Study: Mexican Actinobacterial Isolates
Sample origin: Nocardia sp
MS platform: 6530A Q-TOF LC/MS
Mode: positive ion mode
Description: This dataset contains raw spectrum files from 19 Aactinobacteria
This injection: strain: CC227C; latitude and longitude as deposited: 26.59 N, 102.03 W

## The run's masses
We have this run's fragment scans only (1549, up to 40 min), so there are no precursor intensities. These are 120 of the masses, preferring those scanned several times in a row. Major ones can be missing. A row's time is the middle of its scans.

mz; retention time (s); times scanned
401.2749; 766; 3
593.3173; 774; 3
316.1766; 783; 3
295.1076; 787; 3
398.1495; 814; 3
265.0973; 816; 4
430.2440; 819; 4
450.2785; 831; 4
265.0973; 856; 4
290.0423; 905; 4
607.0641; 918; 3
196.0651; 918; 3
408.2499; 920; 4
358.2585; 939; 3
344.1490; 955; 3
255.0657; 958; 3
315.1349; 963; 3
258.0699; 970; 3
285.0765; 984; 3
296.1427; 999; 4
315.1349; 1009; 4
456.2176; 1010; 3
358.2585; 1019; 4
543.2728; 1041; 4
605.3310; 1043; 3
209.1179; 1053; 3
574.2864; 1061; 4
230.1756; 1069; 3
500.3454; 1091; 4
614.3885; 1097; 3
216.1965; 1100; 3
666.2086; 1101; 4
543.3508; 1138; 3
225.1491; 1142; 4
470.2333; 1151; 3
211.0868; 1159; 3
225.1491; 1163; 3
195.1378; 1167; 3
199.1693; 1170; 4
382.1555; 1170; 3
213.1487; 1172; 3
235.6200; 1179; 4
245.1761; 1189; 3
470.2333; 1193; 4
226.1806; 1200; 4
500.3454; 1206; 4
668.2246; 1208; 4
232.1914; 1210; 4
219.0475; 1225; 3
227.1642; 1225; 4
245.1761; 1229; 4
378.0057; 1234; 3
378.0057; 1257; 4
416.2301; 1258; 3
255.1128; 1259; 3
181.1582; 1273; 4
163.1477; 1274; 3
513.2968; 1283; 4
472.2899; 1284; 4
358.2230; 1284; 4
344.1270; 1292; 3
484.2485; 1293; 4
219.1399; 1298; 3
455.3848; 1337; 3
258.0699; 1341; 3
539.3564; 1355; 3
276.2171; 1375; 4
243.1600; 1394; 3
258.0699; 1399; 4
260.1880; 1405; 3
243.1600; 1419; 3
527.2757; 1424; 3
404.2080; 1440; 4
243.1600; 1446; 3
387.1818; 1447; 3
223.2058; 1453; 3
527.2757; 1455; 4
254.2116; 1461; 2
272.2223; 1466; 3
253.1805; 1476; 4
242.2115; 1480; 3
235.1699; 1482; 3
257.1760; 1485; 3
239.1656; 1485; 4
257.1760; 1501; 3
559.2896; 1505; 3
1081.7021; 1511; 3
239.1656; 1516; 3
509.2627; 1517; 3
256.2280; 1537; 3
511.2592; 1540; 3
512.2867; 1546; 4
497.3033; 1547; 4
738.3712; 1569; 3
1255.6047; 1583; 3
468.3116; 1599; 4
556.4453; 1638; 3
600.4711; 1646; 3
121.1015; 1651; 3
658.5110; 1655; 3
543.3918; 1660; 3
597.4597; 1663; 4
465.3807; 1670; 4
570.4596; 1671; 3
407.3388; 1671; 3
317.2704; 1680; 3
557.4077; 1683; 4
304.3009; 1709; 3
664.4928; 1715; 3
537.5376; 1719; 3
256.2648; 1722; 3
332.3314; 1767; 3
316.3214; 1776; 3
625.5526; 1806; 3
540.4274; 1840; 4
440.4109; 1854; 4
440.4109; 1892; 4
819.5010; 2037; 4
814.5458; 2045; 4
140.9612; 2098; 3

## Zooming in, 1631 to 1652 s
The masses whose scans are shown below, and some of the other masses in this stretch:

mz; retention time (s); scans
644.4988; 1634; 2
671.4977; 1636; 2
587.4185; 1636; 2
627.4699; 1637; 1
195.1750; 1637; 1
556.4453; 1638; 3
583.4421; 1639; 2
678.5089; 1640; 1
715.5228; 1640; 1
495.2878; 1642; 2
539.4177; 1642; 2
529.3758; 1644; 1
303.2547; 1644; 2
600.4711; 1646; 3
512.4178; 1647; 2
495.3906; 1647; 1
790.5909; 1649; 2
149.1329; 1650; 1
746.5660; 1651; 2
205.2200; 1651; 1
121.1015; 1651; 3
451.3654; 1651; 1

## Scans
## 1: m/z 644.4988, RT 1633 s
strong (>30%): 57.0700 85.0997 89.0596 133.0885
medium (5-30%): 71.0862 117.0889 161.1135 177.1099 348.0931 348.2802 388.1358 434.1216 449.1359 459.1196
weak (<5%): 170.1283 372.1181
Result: The ion is C32H70NO11+. Confidence 1.00. Likely class: Organooxygen compounds.
Annotated peaks:
  57.0700 C4H9+
  71.0862 C5H11+
  85.0997 C6H13+
  89.0596 C4H9O2+
  177.1099 C8H17O4+

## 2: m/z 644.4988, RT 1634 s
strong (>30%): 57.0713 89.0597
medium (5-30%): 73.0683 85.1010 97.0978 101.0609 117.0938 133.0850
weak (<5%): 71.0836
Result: Tentatively CCCCCCCCCCCCOCCOCCOCCOCCOCCOCCOCCOCCOCCOCCO or a related isomer (C32H66O11, [M+NH4]+). Confidence 0.51. Likely class: Organooxygen compounds.
Annotated peaks:
  57.0713 C4H9+
  71.0836 C5H11+
  85.1010 C6H13+
  89.0597 C4H9O2+
  101.0609 C5H9O2+
  133.0850 C6H13O3+

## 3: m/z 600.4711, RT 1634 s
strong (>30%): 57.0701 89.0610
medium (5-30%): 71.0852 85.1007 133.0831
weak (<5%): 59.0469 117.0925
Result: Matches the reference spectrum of Polidocanol. Formula C30H62O10, ion [M+NH4]+, structure CCCCCCCCCCCCOCCOCCOCCOCCOCCOCCOCCOCCOCCO. The spectrum does not place double bonds or branches. Belongs to Organic oxygen compounds > Organooxygen compounds.
Annotated peaks:
  57.0701 C4H9+
  71.0852 C5H11+
  85.1007 C6H13+
  89.0610 C4H9O2+
  117.0925 C6H13O2+

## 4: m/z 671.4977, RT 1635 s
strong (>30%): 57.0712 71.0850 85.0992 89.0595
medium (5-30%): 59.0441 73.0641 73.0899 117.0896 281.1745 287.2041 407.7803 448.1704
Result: C34H71O12+; most likely C34H70O12 as [M+H]+. No structure assigned. Confidence 0.90. Likely class: Organooxygen compounds.
Possible structures for C34H70O12 [M+H]+ (probability):
  0.52 CCCCCCCCCCCCOCCOCCOCCOCCOCCOCCOCCOCCOCCOCCOCCO
  0.48 something else
Annotated peaks:
  57.0712 C4H9+
  71.0850 C5H11+
  73.0641 C4H9O+
  85.0992 C6H13+
  89.0595 C4H9O2+
  117.0896 C6H13O2+
  281.1745 C16H25O4+

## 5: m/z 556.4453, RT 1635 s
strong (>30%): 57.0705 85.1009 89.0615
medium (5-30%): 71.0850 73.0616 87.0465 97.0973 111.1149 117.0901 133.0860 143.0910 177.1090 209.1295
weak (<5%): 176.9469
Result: The ion is C28H62NO9+. Confidence 0.98. Likely class: Organooxygen compounds. This scan alone may not settle the call.
Annotated peaks:
  57.0705 C4H9+
  71.0850 C5H11+
  85.1009 C6H13+
  111.1149 C8H15+
  117.0901 C6H13O2+
  133.0860 C6H13O3+

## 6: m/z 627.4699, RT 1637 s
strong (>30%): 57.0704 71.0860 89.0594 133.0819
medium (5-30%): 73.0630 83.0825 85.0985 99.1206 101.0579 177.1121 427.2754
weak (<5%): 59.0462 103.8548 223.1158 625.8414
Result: Comes out with scan 2, and the two masses fit one molecule, C32H66O11, as [M+NH4]+ there and [M+H]+ here. So this ion is probably C32H67O11+.
Possible structures for C32H66O11 [M+H]+ (probability):
  0.50 CCCCCCCCCCCCOCCOCCOCCOCCOCCOCCOCCOCCOCCOCCO
  0.05 CC(C)CC(C)CC(CC(C)C)OCCOCCOCCOCCOCCOCCOCCOCCOCCOCCO
  0.45 something else
Annotated peaks:
  57.0704 C4H9+
  71.0860 C5H11+
  73.0630 C4H9O+
  89.0594 C4H9O2+
  101.0579 C5H9O2+
  177.1121 C8H17O4+
  223.1158 C9H19O6+

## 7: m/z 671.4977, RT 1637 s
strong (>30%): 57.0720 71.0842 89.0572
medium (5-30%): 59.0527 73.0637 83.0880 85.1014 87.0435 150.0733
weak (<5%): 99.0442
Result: The ion is C34H71O12+. This scan alone may not settle the call. Much of the strong signal is not assigned to this ion.

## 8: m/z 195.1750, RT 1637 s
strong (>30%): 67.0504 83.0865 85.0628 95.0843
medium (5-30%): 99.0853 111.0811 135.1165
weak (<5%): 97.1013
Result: C13H23O+; most likely C13H22O as [M+H]+. No structure assigned. Confidence 0.83.
Possible structures for C13H22O [M+H]+ (probability):
  0.11 2,2,4,7a-tetramethyl-1,3,3a,4,6,7-hexahydroinden-5-one, CC1C(=O)CCC2(C)CC(C)(C)CC12
  0.05 2-(2,2,4,4-tetramethylcyclobutyl)cyclopentan-1-one, CC1(C)CC(C)(C)C1C1CCCC1=O
  0.84 something else
Annotated peaks:
  83.0865 C6H11+
  85.0628 C5H9O+
  95.0843 C7H11+
  97.1013 C7H13+ loss of C6H10O
  111.0811 C7H11O+ loss of C6H12
  135.1165 C10H15+ loss of C3H8O

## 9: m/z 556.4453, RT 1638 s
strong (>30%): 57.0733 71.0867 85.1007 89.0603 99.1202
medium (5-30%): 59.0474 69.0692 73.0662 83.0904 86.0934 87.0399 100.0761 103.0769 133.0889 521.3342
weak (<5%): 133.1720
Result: Tentatively Octaethylene glycol monododecyl ether, CCCCCCCCCCCCOCCOCCOCCOCCOCCOCCOCCOCCO or a related isomer (C28H58O9, [M+NH4]+). Confidence 0.70. Likely class: Organooxygen compounds.
Annotated peaks:
  59.0474 C3H7O+
  69.0692 C5H9+
  71.0867 C5H11+
  73.0662 C4H9O+
  85.1007 C6H13+
  89.0603 C4H9O2+
  103.0769 C5H11O2+

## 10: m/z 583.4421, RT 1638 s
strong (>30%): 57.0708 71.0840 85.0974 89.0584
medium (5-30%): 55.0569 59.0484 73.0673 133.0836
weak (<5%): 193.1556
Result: [M+H]+ of C30H62O10; probably Polidocanol, CCCCCCCCCCCCOCCOCCOCCOCCOCCOCCOCCOCCOCCO or a near isomer. Confidence 0.88. Likely class: Organooxygen compounds.
Possible structures for C30H62O10 [M+H]+ (probability):
  0.45 Polidocanol, CCCCCCCCCCCCOCCOCCOCCOCCOCCOCCOCCOCCOCCO
  0.13 CCCCCCCCCCOCC(C)OCC(C)OCCOCCOCCOCCOCCOCCOCCO
  0.42 something else
Annotated peaks:
  57.0708 C4H9+
  59.0484 C3H7O+
  71.0840 C5H11+
  89.0584 C4H9O2+

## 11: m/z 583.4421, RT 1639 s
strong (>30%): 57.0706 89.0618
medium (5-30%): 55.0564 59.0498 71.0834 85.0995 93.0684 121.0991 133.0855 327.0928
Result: [M+H]+ of C30H62O10; probably Polidocanol, CCCCCCCCCCCCOCCOCCOCCOCCOCCOCCOCCOCCOCCO or a near isomer. Confidence 0.87. Likely class: Organooxygen compounds.
Possible structures for C30H62O10 [M+H]+ (probability):
  0.44 Polidocanol, CCCCCCCCCCCCOCCOCCOCCOCCOCCOCCOCCOCCOCCO
  0.13 CCCCCCCCCCOCC(C)OCC(C)OCCOCCOCCOCCOCCOCCOCCO
  0.43 something else
Annotated peaks:
  57.0706 C4H9+
  59.0498 C3H7O+
  85.0995 C6H13+
  93.0684 C7H9+
  121.0991 C9H13+
  133.0855 C6H13O3+

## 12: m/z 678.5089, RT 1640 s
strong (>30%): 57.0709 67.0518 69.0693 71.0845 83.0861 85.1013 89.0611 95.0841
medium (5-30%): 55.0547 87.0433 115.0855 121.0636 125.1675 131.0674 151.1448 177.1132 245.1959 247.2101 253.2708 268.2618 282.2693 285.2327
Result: C36H73NO8P+; most likely C36H72NO8P as [M+H]+. No structure assigned. Confidence 0.84. Likely class: Glycerophospholipids.
Annotated peaks:
  55.0547 C4H7+
  57.0709 C4H9+
  69.0693 C5H9+
  71.0845 C5H11+
  83.0861 C6H11+
  85.1013 C6H13+
  87.0433 C4H7O2+
  95.0841 C7H11+
  121.0636 C8H9O+
  268.2618 C17H34NO+

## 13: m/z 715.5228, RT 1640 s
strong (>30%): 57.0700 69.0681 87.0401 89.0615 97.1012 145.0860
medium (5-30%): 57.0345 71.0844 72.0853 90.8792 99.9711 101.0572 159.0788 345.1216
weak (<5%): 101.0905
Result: Best ion formula, uncertain: C36H75O13+. Much of the strong signal is not assigned to this ion.

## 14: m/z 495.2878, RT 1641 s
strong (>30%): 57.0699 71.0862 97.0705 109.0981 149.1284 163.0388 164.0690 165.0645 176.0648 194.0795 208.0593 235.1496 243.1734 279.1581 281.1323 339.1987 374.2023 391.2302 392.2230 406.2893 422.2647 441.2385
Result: By mass alone: 71.0862 C5H11+, 57.0699 C4H9+. Formula: undetermined. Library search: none.

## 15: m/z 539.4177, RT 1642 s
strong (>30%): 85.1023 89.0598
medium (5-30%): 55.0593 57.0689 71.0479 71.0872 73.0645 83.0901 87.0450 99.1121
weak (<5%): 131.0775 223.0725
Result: Tentatively Octaethylene glycol monododecyl ether, CCCCCCCCCCCCOCCOCCOCCOCCOCCOCCOCCOCCO or a related isomer (C28H58O9, [M+H]+). Confidence 0.69. Likely class: Organooxygen compounds.
Annotated peaks:
  57.0689 C4H9+
  71.0479 C4H7O+
  71.0872 C5H11+
  73.0645 C4H9O+
  85.1023 C6H13+
  87.0450 C4H7O2+
  89.0598 C4H9O2+

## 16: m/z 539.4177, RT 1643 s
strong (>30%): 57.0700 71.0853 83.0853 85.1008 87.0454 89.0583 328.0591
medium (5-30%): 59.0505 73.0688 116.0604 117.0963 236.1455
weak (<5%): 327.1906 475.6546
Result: [M+H]+ of C28H58O9; probably Octaethylene glycol monododecyl ether, CCCCCCCCCCCCOCCOCCOCCOCCOCCOCCOCCOCCO or a near isomer. Confidence 0.72.
Annotated peaks:
  57.0700 C4H9+
  59.0505 C3H7O+
  71.0853 C5H11+
  83.0853 C6H11+
  85.1008 C6H13+
  87.0454 C4H7O2+
  89.0583 C4H9O2+

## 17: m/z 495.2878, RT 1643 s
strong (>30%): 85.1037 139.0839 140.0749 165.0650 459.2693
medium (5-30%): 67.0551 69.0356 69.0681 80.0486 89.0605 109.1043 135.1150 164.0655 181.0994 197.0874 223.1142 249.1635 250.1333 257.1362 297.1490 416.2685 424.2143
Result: Losses from the precursor: 2 H2O to 459.2693. By mass alone: 89.0605 C4H9O2+, 69.0681 C5H9+, 67.0551 C5H7+. Formula: undetermined. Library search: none.

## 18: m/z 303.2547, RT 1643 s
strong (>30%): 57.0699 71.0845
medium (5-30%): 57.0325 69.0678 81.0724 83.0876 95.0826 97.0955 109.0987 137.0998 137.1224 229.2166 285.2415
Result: [M+H]+ of C17H34O4. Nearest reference: MG 14:0; the fit is partial. Class: monoacylglycerol.
Annotated peaks:
  57.0325 C3H5O+
  57.0699 C4H9+
  69.0678 C5H9+
  71.0845 C5H11+
  229.2166 C14H29O2+ loss of C3H6O2
  285.2415 C17H33O3+ loss of H2O

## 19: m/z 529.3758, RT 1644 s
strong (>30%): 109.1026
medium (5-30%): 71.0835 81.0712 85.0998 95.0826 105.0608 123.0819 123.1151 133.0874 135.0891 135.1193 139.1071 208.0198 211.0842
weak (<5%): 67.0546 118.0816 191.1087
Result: Best ion formula, uncertain: C29H53O8+. This ion alone may not settle the call. Confidence 0.66.
Annotated peaks:
  67.0546 C5H7+
  81.0712 C6H9+
  85.0998 C6H13+
  109.1026 C8H13+
  123.0819 C8H11O+
  123.1151 C9H15+

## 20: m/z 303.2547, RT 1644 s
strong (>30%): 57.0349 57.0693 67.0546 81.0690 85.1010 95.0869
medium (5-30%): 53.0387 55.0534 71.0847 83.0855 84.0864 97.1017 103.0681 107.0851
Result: C17H35O4+; most likely C17H34O4 as [M+H]+. No structure assigned. Confidence 0.91. Likely class: Glycerolipids.
Annotated peaks:
  53.0387 C4H5+
  55.0534 C4H7+
  57.0349 C3H5O+
  57.0693 C4H9+
  67.0546 C5H7+
  71.0847 C5H11+
  81.0690 C6H9+
  83.0855 C6H11+
  85.1010 C6H13+
  95.0869 C7H11+
  97.1017 C7H13+
  107.0851 C8H11+

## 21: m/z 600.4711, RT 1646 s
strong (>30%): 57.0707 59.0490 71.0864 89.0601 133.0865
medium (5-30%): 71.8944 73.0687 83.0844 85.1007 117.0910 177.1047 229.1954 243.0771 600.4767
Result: Tentative: Polidocanol (C30H62O10, [M+NH4]+), CCCCCCCCCCCCOCCOCCOCCOCCOCCOCCOCCOCCOCCO, or a close isomer. The spectrum does not place double bonds or branches. (Organic oxygen compounds > Organooxygen compounds).
Annotated peaks:
  57.0707 C4H9+
  71.0864 C5H11+
  85.1007 C6H13+
  89.0601 C4H9O2+
  117.0910 C6H13O2+
  133.0865 C6H13O3+

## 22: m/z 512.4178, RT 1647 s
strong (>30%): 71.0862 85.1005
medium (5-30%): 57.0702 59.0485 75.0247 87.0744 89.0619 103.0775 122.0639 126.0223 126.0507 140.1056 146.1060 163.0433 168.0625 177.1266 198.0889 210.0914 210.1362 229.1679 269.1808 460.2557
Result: [M+NH4]+ of C26H54O8; probably Dodecylheptaglycol, CCCCCCCCCCCCOCCOCCOCCOCCOCCOCCOCCO or a near isomer. Confidence 0.71.
Annotated peaks:
  57.0702 C4H9+
  59.0485 C3H7O+
  71.0862 C5H11+
  85.1005 C6H13+
  177.1266 C12H17O+

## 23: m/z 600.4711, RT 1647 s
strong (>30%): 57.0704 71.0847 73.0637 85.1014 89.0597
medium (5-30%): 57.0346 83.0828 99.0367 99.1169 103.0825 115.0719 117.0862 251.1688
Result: [M+NH4]+ of C30H62O10; probably Polidocanol, CCCCCCCCCCCCOCCOCCOCCOCCOCCOCCOCCOCCOCCO or a near isomer. Confidence 0.84. Likely class: Organooxygen compounds.
Annotated peaks:
  57.0346 C3H5O+
  57.0704 C4H9+
  71.0847 C5H11+
  73.0637 C4H9O+
  85.1014 C6H13+
  89.0597 C4H9O2+
  99.1169 C7H15+

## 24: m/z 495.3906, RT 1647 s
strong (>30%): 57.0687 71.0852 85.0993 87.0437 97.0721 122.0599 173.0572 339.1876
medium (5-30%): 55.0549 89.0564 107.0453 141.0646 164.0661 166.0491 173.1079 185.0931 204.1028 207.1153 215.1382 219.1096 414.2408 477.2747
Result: Best ion formula, uncertain: C26H55O8+. This ion alone may not settle the call. Much of the strong signal is not assigned to this ion.

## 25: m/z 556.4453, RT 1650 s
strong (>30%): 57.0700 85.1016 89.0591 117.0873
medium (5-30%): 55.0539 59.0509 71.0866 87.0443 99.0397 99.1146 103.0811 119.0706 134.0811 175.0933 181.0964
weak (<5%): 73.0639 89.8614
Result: Tentatively Octaethylene glycol monododecyl ether, CCCCCCCCCCCCOCCOCCOCCOCCOCCOCCOCCOCCO or a related isomer (C28H58O9, [M+NH4]+). Confidence 0.66. Likely class: Organooxygen compounds.
Annotated peaks:
  55.0539 C4H7+
  57.0700 C4H9+
  59.0509 C3H7O+
  71.0866 C5H11+
  73.0639 C4H9O+
  85.1016 C6H13+
  87.0443 C4H7O2+
  89.0591 C4H9O2+
  119.0706 C5H11O3+

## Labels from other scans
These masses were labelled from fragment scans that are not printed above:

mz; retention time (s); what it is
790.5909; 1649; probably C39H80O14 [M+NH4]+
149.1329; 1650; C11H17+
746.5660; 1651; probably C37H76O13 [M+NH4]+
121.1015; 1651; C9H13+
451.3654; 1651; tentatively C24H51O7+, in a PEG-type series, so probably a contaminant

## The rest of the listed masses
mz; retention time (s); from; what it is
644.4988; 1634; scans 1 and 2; tentatively CCCCCCCCCCCCOCCOCCOCCOCCOCCOCCOCCOCCOCCOCCO or an isomer, C32H66O11 [M+NH4]+, usually a lab contaminant
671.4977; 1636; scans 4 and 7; probably C34H70O12 [M+H]+, in a PEG-type series, so probably a contaminant
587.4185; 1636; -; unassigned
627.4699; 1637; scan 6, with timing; probably [M+H]+ of the molecule that gives 644.4988 (tentatively CCCCCCCCCCCCOCCOCCOCCOCCOCCOCCOCCOCCOCCOCCO or an isomer), usually a lab contaminant
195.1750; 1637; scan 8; probably C13H22O [M+H]+
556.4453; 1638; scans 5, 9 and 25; tentatively Octaethylene glycol monododecyl ether or an isomer, C28H58O9 [M+NH4]+, usually a lab contaminant
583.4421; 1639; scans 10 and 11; likely Polidocanol or an isomer, C30H62O10 [M+H]+, usually a lab contaminant
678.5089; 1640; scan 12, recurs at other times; probably C36H72NO8P [M+H]+ (perhaps background, or a peak's tail)
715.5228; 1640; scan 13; tentatively C36H75O13+ (the spectrum may be mixed), in a PEG-type series, so probably a contaminant
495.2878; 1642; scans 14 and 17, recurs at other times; unassigned (perhaps background, or a peak's tail)
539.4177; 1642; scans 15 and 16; likely Octaethylene glycol monododecyl ether or an isomer, C28H58O9 [M+H]+, usually a lab contaminant
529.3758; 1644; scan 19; tentatively C29H53O8+
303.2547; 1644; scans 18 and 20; tentatively MG 14:0 or an isomer, C17H34O4 [M+H]+
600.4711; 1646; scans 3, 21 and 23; putatively Polidocanol or an isomer, C30H62O10 [M+NH4]+, usually a lab contaminant
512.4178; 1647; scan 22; likely Dodecylheptaglycol or an isomer, C26H54O8 [M+NH4]+, usually a lab contaminant
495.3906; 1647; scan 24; tentatively C26H55O8+ (the spectrum may be mixed), in a PEG-type series, so probably a contaminant
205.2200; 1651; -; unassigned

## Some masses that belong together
- At 1634 s, 2 masses probably come from one molecule, tentatively CCCCCCCCCCCCOCCOCCOCCOCCOCCOCCOCCOCCOCCOCCO or an isomer (C32H66O11), usually a lab contaminant: 644.4988 [M+NH4]+ and 627.4699 [M+H]+.